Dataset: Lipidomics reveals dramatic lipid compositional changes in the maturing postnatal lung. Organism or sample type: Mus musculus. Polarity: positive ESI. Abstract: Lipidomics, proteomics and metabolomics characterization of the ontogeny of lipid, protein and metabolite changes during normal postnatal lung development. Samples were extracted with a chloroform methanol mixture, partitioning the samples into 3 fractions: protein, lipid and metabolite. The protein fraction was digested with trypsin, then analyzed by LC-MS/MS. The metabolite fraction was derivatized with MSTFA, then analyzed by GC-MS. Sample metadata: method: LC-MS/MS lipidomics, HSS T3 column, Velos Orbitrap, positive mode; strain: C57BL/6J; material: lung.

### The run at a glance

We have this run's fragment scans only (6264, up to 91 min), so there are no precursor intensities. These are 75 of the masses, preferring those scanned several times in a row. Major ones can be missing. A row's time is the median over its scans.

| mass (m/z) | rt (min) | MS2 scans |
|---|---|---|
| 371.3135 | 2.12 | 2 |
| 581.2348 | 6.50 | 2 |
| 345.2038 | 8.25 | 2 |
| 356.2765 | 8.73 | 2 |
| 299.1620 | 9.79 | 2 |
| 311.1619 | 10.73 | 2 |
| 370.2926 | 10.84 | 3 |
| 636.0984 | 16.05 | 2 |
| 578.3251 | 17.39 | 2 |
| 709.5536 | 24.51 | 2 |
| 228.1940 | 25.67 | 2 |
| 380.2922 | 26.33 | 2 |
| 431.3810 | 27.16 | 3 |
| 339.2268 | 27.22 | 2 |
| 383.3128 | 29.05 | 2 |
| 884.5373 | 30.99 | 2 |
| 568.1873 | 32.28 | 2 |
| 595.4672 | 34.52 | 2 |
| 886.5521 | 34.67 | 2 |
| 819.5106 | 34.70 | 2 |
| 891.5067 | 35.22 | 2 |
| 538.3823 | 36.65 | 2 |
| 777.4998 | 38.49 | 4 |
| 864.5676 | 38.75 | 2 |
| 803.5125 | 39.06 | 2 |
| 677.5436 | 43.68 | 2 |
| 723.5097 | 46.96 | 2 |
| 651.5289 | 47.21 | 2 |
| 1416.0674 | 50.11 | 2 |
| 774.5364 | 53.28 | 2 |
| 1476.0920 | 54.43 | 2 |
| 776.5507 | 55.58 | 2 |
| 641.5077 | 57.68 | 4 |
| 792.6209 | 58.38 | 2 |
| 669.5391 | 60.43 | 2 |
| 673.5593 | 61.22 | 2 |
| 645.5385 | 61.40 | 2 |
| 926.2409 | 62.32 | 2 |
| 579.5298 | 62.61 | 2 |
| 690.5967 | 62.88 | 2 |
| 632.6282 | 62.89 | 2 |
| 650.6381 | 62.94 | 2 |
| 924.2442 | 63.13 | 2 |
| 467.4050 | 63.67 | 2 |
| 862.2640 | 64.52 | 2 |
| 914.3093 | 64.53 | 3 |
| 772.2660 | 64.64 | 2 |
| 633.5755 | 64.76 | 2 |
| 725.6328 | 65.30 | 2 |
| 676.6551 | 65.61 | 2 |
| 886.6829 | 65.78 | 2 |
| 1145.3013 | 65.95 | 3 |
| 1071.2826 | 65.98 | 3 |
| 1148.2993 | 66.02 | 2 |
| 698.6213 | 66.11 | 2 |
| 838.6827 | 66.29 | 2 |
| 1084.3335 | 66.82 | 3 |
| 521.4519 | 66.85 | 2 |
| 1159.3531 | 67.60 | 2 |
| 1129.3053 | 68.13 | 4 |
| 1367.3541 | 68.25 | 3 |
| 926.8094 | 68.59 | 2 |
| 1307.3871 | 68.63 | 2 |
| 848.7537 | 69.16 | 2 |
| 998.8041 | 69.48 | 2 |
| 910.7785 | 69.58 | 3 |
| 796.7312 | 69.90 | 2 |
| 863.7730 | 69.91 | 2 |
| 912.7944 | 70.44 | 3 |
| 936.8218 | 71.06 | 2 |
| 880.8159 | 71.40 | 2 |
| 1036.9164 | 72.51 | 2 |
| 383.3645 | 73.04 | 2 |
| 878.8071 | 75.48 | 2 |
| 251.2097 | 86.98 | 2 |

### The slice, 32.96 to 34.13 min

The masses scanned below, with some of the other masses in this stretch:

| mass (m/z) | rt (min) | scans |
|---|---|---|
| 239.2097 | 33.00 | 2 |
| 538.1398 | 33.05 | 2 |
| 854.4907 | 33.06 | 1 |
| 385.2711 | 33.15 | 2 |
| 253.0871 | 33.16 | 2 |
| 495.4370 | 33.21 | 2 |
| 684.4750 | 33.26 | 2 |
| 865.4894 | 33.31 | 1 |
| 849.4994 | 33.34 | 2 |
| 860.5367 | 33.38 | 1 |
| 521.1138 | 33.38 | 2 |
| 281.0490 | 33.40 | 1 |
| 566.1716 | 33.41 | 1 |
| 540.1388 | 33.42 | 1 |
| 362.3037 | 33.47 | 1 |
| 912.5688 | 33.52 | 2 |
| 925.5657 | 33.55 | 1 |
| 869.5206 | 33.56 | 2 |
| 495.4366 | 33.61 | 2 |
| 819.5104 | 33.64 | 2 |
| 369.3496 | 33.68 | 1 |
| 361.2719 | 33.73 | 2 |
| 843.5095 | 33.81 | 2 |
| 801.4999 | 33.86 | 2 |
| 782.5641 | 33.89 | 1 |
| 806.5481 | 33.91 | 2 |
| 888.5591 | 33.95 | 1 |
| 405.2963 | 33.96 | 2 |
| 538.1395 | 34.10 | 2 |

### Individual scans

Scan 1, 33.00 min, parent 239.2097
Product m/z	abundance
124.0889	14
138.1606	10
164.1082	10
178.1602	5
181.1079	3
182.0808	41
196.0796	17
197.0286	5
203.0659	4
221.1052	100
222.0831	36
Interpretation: Composition C14H27N2O+; not identified further. A better scan would help confirm this. Some main peaks are unassigned, so the spectrum may be mixed.

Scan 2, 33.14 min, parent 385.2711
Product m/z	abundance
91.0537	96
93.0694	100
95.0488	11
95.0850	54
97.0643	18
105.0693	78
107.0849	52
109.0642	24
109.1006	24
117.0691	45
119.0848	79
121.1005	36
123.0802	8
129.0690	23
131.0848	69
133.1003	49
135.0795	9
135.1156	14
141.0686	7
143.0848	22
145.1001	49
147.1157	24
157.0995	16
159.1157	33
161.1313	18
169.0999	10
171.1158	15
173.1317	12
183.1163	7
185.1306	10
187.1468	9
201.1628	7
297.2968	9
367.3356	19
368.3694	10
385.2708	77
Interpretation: Composition C25H37O3+; not identified further.
Peak formulas, by exact mass:
91.0537 = C7H7+
93.0694 = C7H9+
95.0488 = C6H7O+
95.0850 = C7H11+
97.0643 = C6H9O+
105.0693 = C8H9+
107.0849 = C8H11+
109.0642 = C7H9O+
109.1006 = C8H13+
117.0691 = C9H9+
119.0848 = C9H11+
121.1005 = C9H13+
123.0802 = C8H11O+
129.0690 = C10H9+
131.0848 = C10H11+
133.1003 = C10H13+
135.0795 = C9H11O+
135.1156 = C10H15+
141.0686 = C11H9+
143.0848 = C11H11+
145.1001 = C11H13+
147.1157 = C11H15+
157.0995 = C12H13+
159.1157 = C12H15+
161.1313 = C12H17+
169.0999 = C13H13+
171.1158 = C13H15+
173.1317 = C13H17+
183.1163 = C14H15+
185.1306 = C14H17+
187.1468 = C14H19+
201.1628 = C15H21+
385.2708 = precursor

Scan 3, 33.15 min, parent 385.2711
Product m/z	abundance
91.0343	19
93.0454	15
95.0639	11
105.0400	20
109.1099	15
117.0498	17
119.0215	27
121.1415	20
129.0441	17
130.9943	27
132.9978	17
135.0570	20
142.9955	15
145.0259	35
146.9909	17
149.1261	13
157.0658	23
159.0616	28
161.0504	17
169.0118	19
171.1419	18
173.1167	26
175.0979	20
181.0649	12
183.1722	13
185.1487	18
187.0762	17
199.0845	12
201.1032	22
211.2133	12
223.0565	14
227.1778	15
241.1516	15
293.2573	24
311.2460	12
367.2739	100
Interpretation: Composition C25H37O3+; not identified further. A better scan would help confirm this. Some main peaks are unassigned, so the spectrum may be mixed.

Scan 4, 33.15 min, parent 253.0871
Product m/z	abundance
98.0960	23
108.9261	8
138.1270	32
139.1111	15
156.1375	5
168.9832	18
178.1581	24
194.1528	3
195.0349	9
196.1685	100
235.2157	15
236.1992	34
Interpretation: Low-mass fragments fit 139.1111 C9H15O+.

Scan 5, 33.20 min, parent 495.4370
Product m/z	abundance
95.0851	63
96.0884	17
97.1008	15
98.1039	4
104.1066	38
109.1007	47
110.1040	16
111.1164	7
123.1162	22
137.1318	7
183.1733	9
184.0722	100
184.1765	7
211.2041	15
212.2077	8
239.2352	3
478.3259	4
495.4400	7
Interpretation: Low-mass fragments fit 137.1318 C10H17+, 123.1162 C9H15+, 111.1164 C8H15+, 109.1007 C8H13+, 104.1066 C5H14NO+, 97.1008 C7H13+, 95.0851 C7H11+. Often a marker: 104.1066 (choline); isomers are possible.

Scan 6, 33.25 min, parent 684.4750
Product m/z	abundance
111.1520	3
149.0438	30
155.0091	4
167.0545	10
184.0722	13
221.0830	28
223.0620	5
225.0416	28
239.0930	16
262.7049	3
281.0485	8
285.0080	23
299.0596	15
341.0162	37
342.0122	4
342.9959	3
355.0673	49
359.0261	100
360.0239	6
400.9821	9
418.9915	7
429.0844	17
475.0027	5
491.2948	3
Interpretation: Likely siloxane background ion.

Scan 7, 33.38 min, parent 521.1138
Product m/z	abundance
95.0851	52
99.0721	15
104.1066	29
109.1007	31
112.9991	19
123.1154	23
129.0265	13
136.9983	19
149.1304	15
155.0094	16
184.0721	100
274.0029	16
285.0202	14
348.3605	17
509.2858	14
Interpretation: Low-mass fragments fit 123.1154 C9H15+, 109.1007 C8H13+, 104.1066 C5H14NO+, 95.0851 C7H11+. Often a marker: 104.1066 (choline); isomers are possible.

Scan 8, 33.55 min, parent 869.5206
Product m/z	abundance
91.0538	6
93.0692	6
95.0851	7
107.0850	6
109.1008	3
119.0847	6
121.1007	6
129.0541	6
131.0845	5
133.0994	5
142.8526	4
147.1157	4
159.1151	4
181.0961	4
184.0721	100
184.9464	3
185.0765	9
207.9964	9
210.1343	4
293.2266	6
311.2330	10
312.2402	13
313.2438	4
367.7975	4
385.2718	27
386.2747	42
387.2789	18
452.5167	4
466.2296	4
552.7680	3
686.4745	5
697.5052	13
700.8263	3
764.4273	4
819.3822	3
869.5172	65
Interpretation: Low-mass fragments fit 129.0541 C6H9O3+, 121.1007 C9H13+, 119.0847 C9H11+, 107.0850 C8H11+, 95.0851 C7H11+, 93.0692 C7H9+, 91.0538 C7H7+.

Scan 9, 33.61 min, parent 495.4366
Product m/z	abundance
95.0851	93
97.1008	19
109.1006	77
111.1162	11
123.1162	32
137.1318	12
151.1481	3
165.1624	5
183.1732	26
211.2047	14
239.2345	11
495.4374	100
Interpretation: Best ion formula, uncertain: C31H59O4+.
Peak formulas, by exact mass:
95.0851 = C7H11+
97.1008 = C7H13+
109.1006 = C8H13+
111.1162 = C8H15+
123.1162 = C9H15+
137.1318 = C10H17+
165.1624 = C12H21+
183.1732 = C12H23O+
211.2047 = C14H27O+
239.2345 = C16H31O+
495.4374 = precursor

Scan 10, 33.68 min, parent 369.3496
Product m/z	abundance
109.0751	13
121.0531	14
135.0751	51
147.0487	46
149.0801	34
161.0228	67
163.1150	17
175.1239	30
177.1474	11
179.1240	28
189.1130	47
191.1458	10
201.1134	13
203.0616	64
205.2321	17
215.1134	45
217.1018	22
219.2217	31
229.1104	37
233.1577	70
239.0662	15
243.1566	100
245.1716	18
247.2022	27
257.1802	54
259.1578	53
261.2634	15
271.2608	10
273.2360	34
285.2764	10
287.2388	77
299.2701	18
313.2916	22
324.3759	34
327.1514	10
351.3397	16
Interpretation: Best ion formula, uncertain: C27H45+. A better scan would help confirm this. Some main peaks are unassigned, so the spectrum may be mixed.

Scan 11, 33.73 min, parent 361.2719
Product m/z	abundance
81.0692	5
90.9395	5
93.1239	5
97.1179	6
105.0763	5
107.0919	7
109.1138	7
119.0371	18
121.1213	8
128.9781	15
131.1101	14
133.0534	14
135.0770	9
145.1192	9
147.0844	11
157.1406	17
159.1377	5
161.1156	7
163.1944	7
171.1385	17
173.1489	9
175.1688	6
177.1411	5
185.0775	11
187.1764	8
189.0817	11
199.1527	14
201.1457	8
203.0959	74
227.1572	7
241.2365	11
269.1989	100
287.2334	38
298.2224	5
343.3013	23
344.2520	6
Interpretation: Composition C23H37O3+; not identified further. A better scan would help confirm this. Some main peaks are unassigned, so the spectrum may be mixed.

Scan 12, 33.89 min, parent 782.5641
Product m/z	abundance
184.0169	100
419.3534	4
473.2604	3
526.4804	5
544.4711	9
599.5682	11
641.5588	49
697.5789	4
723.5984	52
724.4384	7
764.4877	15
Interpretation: Best ion formula, uncertain: C44H81NO8P+.

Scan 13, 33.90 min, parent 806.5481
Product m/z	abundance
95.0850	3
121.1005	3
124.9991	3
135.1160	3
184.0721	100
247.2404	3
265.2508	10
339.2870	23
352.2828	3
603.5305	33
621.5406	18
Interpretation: Tentatively the lipid PS 36:1;O (C42H80NO11P, [M+H]+).
Peak formulas, by exact mass:
184.0721 = C5H15NO4P+
265.2508 = C18H33O+
339.2870 = C21H39O3+
603.5305 = C39H71O4+
621.5406 = C39H73O5+

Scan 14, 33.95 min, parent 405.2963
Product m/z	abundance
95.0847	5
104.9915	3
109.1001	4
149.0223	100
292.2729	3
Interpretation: Best ion formula, uncertain: C25H41O4+.
Peak formulas, by exact mass:
95.0847 = C7H11+
109.1001 = C8H13+
149.0223 = C8H5O3+

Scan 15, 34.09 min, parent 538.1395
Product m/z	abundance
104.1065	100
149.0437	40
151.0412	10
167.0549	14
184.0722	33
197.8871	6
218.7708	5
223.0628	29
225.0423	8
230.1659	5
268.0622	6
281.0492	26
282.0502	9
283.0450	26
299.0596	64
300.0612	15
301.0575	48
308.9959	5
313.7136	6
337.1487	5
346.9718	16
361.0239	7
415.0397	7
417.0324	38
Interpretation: Low-mass fragments fit 149.0437 C5H9O5+, 104.1065 C5H14NO+. Often a marker: 104.1065 (choline); isomers are possible.

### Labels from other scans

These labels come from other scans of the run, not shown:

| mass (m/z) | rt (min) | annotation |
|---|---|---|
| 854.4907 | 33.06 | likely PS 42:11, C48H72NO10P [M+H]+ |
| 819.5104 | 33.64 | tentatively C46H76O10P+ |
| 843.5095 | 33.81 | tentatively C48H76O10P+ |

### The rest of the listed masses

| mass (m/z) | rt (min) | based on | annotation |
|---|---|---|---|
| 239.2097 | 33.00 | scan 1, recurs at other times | probably C14H27N2O+ (the spectrum may be mixed) (perhaps background, or a peak's tail) |
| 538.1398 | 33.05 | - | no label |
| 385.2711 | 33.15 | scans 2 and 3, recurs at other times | C25H37O3+ (perhaps background, or a peak's tail) |
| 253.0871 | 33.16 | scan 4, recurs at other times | no label (perhaps background, or a peak's tail) |
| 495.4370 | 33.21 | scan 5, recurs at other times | no label (perhaps background, or a peak's tail) |
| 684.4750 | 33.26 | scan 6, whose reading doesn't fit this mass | no label |
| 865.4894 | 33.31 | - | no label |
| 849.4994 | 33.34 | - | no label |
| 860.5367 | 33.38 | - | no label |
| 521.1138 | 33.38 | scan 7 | no label |
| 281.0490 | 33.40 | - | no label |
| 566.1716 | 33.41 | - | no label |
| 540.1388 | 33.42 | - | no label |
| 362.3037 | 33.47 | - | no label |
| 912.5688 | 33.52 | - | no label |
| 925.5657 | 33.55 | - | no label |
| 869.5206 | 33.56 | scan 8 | no label |
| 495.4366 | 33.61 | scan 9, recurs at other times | tentatively C31H59O4+ (perhaps background, or a peak's tail) |
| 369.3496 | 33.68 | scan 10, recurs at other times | tentatively C27H45+ (the spectrum may be mixed) (perhaps background, or a peak's tail) |
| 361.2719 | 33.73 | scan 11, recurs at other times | probably C23H37O3+ (the spectrum may be mixed) (perhaps background, or a peak's tail) |
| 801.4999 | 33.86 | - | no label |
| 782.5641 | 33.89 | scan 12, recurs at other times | tentatively C44H81NO8P+ (perhaps background, or a peak's tail) |
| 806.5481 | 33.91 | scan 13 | tentatively PS 36:1;O, C42H80NO11P [M+H]+ |
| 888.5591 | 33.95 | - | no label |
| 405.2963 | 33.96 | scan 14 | tentatively C25H41O4+ |
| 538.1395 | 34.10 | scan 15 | no label |